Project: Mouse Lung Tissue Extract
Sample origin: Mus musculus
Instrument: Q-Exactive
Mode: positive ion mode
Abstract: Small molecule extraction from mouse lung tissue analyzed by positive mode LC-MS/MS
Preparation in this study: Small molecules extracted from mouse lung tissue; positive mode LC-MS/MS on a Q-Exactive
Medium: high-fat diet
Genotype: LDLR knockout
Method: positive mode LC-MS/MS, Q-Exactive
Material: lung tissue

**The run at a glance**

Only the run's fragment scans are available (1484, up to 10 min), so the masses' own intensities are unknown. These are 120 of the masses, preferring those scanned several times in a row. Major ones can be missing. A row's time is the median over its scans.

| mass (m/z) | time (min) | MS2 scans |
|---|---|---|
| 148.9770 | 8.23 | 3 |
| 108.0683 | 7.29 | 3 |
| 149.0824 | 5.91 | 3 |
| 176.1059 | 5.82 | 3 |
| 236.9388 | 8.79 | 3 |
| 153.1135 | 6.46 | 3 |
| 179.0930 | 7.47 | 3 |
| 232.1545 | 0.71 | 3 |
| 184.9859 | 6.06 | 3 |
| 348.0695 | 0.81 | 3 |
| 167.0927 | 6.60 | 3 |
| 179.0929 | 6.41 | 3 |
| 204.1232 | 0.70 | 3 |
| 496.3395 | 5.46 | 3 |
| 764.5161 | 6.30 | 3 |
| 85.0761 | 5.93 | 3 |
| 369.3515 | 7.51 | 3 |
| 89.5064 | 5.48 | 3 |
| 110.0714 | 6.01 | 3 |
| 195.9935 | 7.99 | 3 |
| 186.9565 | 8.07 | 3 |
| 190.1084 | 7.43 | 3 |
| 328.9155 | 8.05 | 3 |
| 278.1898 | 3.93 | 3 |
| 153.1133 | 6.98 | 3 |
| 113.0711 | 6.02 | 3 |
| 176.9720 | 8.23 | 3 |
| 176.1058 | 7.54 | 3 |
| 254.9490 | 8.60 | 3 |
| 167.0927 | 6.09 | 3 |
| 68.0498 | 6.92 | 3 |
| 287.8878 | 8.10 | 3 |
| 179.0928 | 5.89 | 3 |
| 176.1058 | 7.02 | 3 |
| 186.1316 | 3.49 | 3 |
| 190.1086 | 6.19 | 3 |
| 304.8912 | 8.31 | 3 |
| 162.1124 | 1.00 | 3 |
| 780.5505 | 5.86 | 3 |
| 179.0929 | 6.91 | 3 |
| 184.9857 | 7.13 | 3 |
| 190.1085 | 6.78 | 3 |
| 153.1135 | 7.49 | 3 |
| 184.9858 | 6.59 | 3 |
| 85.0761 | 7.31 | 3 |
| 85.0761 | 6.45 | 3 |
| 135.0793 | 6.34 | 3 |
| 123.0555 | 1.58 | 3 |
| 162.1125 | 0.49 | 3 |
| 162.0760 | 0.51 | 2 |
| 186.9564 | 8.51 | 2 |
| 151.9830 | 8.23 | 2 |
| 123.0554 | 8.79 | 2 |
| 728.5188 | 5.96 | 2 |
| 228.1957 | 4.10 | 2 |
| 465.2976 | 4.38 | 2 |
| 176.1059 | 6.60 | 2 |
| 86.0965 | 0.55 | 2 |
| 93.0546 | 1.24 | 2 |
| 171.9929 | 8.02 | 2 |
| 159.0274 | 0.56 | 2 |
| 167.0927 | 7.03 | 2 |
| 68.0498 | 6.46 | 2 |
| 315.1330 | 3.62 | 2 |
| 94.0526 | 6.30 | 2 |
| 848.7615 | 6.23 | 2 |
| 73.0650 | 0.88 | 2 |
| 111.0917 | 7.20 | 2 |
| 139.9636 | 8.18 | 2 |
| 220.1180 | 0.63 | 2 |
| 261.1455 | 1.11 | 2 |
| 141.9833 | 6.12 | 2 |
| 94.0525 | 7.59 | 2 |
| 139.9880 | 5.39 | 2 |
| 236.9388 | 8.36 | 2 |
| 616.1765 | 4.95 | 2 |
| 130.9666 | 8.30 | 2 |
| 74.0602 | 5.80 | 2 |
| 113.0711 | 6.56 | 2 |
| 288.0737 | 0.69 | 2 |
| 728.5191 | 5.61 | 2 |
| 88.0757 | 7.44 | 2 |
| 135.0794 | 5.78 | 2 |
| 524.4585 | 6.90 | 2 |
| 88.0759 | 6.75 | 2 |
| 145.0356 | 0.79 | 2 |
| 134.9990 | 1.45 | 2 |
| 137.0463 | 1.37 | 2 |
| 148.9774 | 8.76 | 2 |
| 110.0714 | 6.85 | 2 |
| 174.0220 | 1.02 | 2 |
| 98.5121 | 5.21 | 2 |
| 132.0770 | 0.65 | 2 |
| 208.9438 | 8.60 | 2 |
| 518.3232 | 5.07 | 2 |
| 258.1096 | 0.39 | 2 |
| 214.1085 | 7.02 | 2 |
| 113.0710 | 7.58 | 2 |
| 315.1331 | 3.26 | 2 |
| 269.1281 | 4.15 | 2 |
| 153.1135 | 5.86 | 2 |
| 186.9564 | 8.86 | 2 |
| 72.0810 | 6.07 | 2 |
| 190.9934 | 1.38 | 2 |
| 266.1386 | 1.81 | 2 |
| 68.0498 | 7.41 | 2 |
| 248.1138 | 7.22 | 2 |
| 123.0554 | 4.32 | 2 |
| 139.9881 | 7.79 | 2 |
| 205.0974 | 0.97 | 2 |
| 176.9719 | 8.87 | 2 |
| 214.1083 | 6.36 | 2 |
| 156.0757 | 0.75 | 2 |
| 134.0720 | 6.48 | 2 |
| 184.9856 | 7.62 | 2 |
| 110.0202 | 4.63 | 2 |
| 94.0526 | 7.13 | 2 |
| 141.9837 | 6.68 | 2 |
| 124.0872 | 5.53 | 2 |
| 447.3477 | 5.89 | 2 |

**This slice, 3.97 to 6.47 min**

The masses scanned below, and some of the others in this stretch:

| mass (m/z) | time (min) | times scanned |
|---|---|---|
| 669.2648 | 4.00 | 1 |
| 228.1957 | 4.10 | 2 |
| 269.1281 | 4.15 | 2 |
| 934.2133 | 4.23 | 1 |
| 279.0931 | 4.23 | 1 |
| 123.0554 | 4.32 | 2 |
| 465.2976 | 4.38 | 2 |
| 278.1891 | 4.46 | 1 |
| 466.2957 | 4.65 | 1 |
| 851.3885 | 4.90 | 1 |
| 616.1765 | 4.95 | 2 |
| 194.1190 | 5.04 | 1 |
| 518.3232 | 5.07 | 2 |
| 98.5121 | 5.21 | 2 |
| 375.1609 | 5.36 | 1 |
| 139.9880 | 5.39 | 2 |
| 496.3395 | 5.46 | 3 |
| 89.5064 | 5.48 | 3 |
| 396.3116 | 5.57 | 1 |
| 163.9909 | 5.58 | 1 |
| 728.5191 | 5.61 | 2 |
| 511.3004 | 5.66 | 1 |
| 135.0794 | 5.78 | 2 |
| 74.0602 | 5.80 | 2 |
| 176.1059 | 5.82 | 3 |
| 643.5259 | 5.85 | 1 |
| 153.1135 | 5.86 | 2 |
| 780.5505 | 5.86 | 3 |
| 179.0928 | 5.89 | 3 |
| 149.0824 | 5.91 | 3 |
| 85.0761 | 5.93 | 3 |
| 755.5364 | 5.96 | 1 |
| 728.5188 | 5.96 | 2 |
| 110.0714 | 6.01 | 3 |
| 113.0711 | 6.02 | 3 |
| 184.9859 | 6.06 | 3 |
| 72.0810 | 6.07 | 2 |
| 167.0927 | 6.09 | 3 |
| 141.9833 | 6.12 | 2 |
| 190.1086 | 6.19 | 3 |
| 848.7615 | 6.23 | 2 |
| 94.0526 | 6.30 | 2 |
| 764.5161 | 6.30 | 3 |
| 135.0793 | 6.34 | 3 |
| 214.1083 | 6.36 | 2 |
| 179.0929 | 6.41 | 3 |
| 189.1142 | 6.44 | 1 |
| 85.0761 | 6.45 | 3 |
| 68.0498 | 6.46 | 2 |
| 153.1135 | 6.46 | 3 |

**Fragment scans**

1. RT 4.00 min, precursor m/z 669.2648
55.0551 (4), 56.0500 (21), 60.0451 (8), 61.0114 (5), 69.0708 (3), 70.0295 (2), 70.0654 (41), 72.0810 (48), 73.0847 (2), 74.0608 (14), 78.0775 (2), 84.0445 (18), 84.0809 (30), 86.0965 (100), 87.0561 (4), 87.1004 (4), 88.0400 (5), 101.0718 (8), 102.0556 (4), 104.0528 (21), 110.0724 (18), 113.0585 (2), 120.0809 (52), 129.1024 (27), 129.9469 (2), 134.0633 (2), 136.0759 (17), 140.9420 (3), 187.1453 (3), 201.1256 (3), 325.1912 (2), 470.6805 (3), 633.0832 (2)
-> Fragments with one fitting formula: 120.0809 C8H10N+, 101.0718 C4H9N2O+, 88.0400 C3H6NO2+, 86.0965 C5H12N+, 84.0809 C5H10N+, 84.0445 C4H6NO+, 74.0608 C3H8NO+, 72.0810 C4H10N+, 70.0654 C4H8N+, 60.0451 C2H6NO+, 56.0500 C3H6N+. Often a marker: 120.0809 (phenylalanine immonium), 86.0965 (leucine or isoleucine immonium), 84.0809 (lysine or pipecolate immonium); isomers are possible.

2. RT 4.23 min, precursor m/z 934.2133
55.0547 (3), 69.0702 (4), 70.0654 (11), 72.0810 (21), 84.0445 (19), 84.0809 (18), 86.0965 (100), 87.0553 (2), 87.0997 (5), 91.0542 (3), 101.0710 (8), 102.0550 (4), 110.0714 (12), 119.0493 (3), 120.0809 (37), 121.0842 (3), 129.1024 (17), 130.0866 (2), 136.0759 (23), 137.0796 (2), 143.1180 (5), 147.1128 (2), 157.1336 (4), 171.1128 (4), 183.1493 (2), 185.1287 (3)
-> Fragments with one fitting formula: 120.0809 C8H10N+, 101.0710 C4H9N2O+, 86.0965 C5H12N+, 84.0809 C5H10N+, 84.0445 C4H6NO+, 72.0810 C4H10N+, 70.0654 C4H8N+. Often a marker: 120.0809 (phenylalanine immonium), 86.0965 (leucine or isoleucine immonium), 84.0809 (lysine or pipecolate immonium); isomers are possible.

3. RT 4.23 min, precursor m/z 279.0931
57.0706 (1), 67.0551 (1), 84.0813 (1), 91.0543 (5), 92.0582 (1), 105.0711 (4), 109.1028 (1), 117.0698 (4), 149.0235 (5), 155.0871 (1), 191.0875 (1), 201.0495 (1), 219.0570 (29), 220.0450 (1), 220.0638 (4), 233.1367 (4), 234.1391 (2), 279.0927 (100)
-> Ion formula probably C18H16OP+.

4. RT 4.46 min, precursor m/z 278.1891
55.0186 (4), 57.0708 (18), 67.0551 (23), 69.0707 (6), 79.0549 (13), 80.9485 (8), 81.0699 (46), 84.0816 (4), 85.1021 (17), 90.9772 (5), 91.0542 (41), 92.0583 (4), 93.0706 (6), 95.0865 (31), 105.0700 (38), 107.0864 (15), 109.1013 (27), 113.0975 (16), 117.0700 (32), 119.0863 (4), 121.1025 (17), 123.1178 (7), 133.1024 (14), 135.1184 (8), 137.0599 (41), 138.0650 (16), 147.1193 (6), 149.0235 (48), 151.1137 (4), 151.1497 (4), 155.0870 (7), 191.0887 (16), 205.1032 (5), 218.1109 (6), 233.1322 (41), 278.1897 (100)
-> Ion formula C20H24N+; adduct and structure open.
Peak formulas, by exact mass:
57.0708 C4H9+
67.0551 C5H7+
69.0707 C5H9+
79.0549 C6H7+ loss of C14H17N
81.0699 C6H9+ loss of C14H15N
84.0816 C5H10N+ loss of C15H14
85.1021 C6H13+ loss of C14H11N
91.0542 C7H7+ loss of C13H17N
93.0706 C7H9+ loss of C13H15N
95.0865 C7H11+ loss of C13H13N
105.0700 C8H9+ loss of C12H15N
107.0864 C8H11+ loss of C12H13N
109.1013 C8H13+ loss of C12H11N
117.0700 C9H9+ loss of C11H15N
119.0863 C9H11+ loss of C11H13N
123.1178 C9H15+ loss of C11H9N
233.1322 C18H17+ loss of C2H7N
278.1897 C20H24N+ precursor

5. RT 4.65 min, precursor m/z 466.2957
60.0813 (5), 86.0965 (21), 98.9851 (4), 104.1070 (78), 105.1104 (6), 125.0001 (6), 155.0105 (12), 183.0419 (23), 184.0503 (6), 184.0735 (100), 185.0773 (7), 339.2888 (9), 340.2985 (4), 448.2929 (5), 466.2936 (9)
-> C22H45NO7P+; most likely C22H44NO7P as [M+H]+. No structure assigned.
Peak formulas, by exact mass:
60.0813 C3H10N+
86.0965 C5H12N+
104.1070 C5H14NO+
125.0001 C2H6O4P+
155.0105 C3H8O5P+
183.0419 C5H12O5P+
184.0735 C5H15NO4P+
339.2888 C21H39O3+ loss of CH6NO4P
466.2936 C22H45NO7P+ precursor

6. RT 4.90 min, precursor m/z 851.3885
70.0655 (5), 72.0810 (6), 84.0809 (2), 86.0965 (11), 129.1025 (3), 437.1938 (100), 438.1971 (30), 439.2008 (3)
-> Fragments with one fitting formula: 86.0965 C5H12N+, 72.0810 C4H10N+, 70.0655 C4H8N+.

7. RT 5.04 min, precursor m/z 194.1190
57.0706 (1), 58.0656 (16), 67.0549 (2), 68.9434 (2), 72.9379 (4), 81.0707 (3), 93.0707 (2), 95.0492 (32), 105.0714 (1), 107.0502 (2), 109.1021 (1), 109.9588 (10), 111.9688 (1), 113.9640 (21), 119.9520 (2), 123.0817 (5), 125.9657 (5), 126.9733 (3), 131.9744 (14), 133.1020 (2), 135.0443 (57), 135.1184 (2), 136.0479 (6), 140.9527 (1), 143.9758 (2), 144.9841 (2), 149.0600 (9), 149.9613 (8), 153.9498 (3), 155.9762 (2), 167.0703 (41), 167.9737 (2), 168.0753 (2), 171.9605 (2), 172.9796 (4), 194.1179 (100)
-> C11H16NO2+; most likely C11H15NO2 as [M+H]+. No structure assigned.
Peak formulas, by exact mass:
58.0656 C3H8N+ loss of C8H8O2
81.0707 C6H9+ loss of C5H7NO2
95.0492 C6H7O+ loss of C5H9NO
135.0443 C8H7O2+ loss of C3H9N
149.0600 C9H9O2+ loss of C2H7N
194.1179 C11H16NO2+ precursor

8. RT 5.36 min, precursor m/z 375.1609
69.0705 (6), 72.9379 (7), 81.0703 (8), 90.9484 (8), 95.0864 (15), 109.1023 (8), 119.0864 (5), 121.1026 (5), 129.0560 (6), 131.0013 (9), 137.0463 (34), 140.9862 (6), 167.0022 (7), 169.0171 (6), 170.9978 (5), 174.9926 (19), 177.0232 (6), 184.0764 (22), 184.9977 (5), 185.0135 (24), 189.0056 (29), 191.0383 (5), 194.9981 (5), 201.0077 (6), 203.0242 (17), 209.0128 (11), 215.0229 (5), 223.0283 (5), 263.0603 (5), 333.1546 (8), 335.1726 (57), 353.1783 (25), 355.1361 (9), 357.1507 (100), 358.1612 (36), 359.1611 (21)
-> Mass differences fit H2O to 357.1507. Fragments with one fitting formula: 119.0864 C9H11+, 95.0864 C7H11+, 81.0703 C6H9+, 69.0705 C5H9+.

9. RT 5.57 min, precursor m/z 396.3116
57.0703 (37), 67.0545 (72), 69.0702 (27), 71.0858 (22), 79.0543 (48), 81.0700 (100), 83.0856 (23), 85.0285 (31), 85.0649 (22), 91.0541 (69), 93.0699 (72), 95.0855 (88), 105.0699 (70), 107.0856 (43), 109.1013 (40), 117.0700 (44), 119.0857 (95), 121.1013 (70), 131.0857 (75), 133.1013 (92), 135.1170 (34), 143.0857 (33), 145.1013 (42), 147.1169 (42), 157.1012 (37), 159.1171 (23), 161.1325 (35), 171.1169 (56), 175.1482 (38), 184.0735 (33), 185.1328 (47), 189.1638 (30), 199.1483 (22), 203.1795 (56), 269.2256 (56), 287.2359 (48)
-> [M+NH4]+ of C23H38O4. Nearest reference: MG 20:4; the fit is partial. The chain is known only by its carbons and double bonds.
Peak formulas, by exact mass:
79.0543 C6H7+
81.0700 C6H9+
91.0541 C7H7+
93.0699 C7H9+
95.0855 C7H11+
105.0699 C8H9+
107.0856 C8H11+
109.1013 C8H13+
117.0700 C9H9+
119.0857 C9H11+
121.1013 C9H13+
131.0857 C10H11+
133.1013 C10H13+
135.1170 C10H15+
143.0857 C11H11+
147.1169 C11H15+
157.1012 C12H13+
161.1325 C12H17+
171.1169 C13H15+
175.1482 C13H19+
185.1328 C14H17+
203.1795 C15H23+ loss of C8H19NO4
269.2256 C20H29+

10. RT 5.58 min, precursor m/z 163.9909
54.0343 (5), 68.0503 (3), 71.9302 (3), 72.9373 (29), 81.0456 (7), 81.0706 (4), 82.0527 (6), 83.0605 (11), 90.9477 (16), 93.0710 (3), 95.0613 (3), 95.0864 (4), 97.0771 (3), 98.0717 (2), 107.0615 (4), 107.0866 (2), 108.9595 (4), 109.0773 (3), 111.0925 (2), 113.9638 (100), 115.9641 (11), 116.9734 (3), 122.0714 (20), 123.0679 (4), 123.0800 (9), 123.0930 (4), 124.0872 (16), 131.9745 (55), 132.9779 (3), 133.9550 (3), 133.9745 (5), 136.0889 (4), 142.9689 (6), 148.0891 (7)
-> Likely inorganic or metal-containing ion.

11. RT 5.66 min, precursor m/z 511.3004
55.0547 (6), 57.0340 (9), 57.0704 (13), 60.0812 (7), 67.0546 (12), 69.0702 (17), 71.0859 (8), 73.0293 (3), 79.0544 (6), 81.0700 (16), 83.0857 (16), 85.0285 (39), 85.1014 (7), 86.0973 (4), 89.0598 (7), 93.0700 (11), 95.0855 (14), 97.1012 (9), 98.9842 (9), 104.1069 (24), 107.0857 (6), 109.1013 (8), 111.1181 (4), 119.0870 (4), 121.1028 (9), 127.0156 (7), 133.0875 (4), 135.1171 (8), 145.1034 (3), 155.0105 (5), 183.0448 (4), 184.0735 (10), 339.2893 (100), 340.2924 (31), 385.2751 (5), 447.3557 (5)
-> Fragments with one fitting formula: 135.1171 C10H15+, 109.1013 C8H13+, 107.0857 C8H11+, 104.1069 C5H14NO+, 97.1012 C7H13+, 95.0855 C7H11+, 93.0700 C7H9+, 89.0598 C4H9O2+, 85.1014 C6H13+, 85.0285 C4H5O2+, 83.0857 C6H11+, 81.0700 C6H9+, 79.0544 C6H7+, 71.0859 C5H11+, 69.0702 C5H9+, 67.0546 C5H7+, 60.0812 C3H10N+, 57.0704 C4H9+, 57.0340 C3H5O+, 55.0547 C4H7+. Often a marker: 104.1069 (choline), 85.0285 (the acylcarnitine marker); isomers are possible.

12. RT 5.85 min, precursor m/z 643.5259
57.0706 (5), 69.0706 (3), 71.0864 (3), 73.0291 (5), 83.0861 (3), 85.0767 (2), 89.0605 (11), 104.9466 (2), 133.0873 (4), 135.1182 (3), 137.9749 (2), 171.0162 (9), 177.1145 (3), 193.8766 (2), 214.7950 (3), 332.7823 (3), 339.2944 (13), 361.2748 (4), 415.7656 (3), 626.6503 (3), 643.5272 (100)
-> Fragments with one fitting formula: 89.0605 C4H9O2+, 85.0767 C4H9N2+, 83.0861 C6H11+, 73.0291 C3H5O2+, 71.0864 C5H11+, 69.0706 C5H9+, 57.0706 C4H9+. Often a marker: 89.0605 (polyethylene glycol unit); isomers are possible.

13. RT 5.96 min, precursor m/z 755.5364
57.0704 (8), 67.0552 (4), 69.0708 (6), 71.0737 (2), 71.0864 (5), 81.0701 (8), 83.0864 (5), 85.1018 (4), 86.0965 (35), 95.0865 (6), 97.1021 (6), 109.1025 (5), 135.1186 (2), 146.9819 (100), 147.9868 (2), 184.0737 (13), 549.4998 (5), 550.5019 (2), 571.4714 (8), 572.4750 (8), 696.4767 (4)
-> Fragments with one fitting formula: 97.1021 C7H13+, 95.0865 C7H11+, 86.0965 C5H12N+, 83.0864 C6H11+, 81.0701 C6H9+, 71.0864 C5H11+, 69.0708 C5H9+, 57.0704 C4H9+.

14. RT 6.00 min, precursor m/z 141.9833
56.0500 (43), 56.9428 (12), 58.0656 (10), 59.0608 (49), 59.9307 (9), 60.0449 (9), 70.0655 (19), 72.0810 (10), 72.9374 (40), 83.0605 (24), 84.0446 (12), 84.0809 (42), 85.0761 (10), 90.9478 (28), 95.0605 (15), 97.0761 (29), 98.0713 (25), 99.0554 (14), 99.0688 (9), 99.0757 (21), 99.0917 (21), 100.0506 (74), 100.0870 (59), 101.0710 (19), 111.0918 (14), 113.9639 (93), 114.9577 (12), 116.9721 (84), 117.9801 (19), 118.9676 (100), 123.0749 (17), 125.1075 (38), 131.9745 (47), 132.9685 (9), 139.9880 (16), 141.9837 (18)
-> No annotation.

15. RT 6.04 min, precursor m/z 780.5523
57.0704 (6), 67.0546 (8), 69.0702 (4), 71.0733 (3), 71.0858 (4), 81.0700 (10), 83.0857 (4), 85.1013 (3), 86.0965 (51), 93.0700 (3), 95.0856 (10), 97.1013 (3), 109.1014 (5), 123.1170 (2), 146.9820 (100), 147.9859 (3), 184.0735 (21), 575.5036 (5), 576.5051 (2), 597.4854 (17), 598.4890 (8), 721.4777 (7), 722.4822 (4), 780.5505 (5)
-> C42H80NNaO8P+; most likely C42H80NO8P as [M+Na]+. No structure assigned.
Peak formulas, by exact mass:
57.0704 C4H9+
67.0546 C5H7+
69.0702 C5H9+
71.0858 C5H11+
81.0700 C6H9+
83.0857 C6H11+
86.0965 C5H12N+
95.0856 C7H11+
109.1014 C8H13+
146.9820 C2H5NaO4P+
721.4777 C39H71NaO8P+ loss of C3H9N
780.5505 C42H80NNaO8P+ precursor

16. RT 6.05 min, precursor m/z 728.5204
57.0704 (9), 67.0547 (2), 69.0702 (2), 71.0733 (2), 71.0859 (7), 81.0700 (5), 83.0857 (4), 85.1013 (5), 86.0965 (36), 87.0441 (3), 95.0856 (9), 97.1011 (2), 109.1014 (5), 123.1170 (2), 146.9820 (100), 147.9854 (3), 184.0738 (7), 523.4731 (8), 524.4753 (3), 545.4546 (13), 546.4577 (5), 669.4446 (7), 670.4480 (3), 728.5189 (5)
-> C38H76NNaO8P+; most likely C38H76NO8P as [M+Na]+. No structure assigned. Class: Glycerophospholipids.
Peak formulas, by exact mass:
57.0704 C4H9+
71.0859 C5H11+
81.0700 C6H9+
85.1013 C6H13+
86.0965 C5H12N+
95.0856 C7H11+
109.1014 C8H13+
146.9820 C2H5NaO4P+
669.4446 C35H67NaO8P+ loss of C3H9N
728.5189 C38H76NNaO8P+ precursor

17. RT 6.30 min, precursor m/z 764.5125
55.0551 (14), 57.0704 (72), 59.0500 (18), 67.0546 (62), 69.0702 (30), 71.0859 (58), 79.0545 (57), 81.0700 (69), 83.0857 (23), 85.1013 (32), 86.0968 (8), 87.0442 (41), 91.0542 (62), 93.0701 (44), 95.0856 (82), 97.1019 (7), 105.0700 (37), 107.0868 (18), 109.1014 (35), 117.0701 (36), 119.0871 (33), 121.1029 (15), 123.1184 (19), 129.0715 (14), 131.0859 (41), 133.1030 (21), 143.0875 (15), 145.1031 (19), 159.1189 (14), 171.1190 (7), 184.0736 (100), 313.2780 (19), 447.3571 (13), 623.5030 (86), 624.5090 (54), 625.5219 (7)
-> Fragments with one fitting formula: 131.0859 C10H11+, 117.0701 C9H9+, 109.1014 C8H13+, 105.0700 C8H9+, 97.1019 C7H13+, 95.0856 C7H11+, 93.0701 C7H9+, 91.0542 C7H7+, 87.0442 C4H7O2+, 86.0968 C5H12N+, 85.1013 C6H13+, 83.0857 C6H11+, 81.0700 C6H9+, 79.0545 C6H7+, 71.0859 C5H11+, 69.0702 C5H9+, 67.0546 C5H7+, 59.0500 C3H7O+, 57.0704 C4H9+, 55.0551 C4H7+. Often a marker: 91.0542 (benzyl or tropylium); isomers are possible.

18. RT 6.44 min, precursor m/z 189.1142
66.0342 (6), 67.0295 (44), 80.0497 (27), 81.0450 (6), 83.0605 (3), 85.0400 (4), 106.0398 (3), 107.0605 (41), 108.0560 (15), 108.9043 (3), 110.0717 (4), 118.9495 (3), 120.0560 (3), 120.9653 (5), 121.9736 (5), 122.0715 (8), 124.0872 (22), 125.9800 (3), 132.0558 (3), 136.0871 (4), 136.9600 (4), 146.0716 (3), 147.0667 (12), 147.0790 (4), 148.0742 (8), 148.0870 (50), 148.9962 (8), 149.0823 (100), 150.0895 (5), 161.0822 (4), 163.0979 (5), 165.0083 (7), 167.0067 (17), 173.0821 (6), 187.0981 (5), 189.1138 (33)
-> Ion formula probably C10H13N4+.
Peak formulas, by exact mass:
66.0342 C4H4N+ loss of C6H9N3
67.0295 C3H3N2+ loss of C7H10N2
80.0497 C5H6N+ loss of C5H7N3
81.0450 C4H5N2+ loss of C6H8N2
107.0605 C6H7N2+ loss of C4H6N2
108.0560 C5H6N3+ loss of C5H7N
122.0715 C6H8N3+ loss of C4H5N
124.0872 C6H10N3+ loss of C4H3N
147.0667 C7H7N4+ loss of C3H6
148.0870 C8H10N3+ loss of C2H3N
149.0823 C7H9N4+ loss of C3H4
161.0822 C8H9N4+ loss of C2H4
163.0979 C8H11N4+ loss of C2H2
173.0821 C9H9N4+ loss of CH4
189.1138 C10H13N4+ precursor

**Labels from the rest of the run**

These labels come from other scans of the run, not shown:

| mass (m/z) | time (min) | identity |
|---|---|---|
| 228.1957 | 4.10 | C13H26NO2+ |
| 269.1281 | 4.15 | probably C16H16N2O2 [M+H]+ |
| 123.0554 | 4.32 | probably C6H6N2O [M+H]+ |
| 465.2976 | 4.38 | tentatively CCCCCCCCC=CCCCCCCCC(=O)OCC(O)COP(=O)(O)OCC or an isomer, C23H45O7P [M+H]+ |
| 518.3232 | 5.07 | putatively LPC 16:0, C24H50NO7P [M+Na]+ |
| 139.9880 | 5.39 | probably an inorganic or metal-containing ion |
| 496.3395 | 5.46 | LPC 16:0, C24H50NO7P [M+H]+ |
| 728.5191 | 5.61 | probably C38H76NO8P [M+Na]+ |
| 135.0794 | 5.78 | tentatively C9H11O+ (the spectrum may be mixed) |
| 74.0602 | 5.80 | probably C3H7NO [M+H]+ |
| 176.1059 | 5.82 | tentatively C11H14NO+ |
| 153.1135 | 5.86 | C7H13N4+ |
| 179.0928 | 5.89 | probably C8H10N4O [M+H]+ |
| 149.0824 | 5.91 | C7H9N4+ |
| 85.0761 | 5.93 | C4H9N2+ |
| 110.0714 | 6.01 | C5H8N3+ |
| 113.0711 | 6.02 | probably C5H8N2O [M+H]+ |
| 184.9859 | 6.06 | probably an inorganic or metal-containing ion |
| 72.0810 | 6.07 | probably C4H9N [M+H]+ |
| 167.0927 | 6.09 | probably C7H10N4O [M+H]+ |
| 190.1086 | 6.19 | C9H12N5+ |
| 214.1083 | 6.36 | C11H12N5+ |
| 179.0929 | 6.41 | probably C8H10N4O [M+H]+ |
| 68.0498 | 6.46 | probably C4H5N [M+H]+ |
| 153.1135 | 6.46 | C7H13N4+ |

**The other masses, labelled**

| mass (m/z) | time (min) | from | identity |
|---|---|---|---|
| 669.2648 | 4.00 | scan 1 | unassigned |
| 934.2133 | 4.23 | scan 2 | unassigned |
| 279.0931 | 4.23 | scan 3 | tentatively C18H16OP+ |
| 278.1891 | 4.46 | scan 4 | C20H24N+ |
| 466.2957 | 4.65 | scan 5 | probably C22H44NO7P [M+H]+ |
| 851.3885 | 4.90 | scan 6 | unassigned |
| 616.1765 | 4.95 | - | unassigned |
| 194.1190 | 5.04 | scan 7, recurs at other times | probably C11H15NO2 [M+H]+ (perhaps background, or a peak's tail) |
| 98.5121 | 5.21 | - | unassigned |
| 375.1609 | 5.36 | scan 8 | unassigned |
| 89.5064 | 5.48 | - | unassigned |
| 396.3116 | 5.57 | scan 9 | tentatively MG 20:4 or an isomer, C23H38O4 [M+NH4]+ |
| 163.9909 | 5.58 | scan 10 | probably an inorganic or metal-containing ion |
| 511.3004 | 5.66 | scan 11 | unassigned |
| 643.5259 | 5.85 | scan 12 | unassigned |
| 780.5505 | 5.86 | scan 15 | probably C42H80NO8P [M+Na]+ |
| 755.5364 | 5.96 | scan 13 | unassigned |
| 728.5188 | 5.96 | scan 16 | probably C38H76NO8P [M+Na]+ |
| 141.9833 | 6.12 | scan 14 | unassigned |
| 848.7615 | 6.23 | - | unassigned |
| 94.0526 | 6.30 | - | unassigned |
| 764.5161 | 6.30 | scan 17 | unassigned |
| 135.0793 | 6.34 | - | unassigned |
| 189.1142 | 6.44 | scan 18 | tentatively C10H13N4+ |
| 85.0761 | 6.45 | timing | probably [M+NH4]+ of the molecule that gives 68.0498 (C4H5N) |

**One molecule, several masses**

- At 6.46 min, 2 masses probably come from one molecule, C4H5N: 68.0498 [M+H]+ and 85.0761 [M+NH4]+.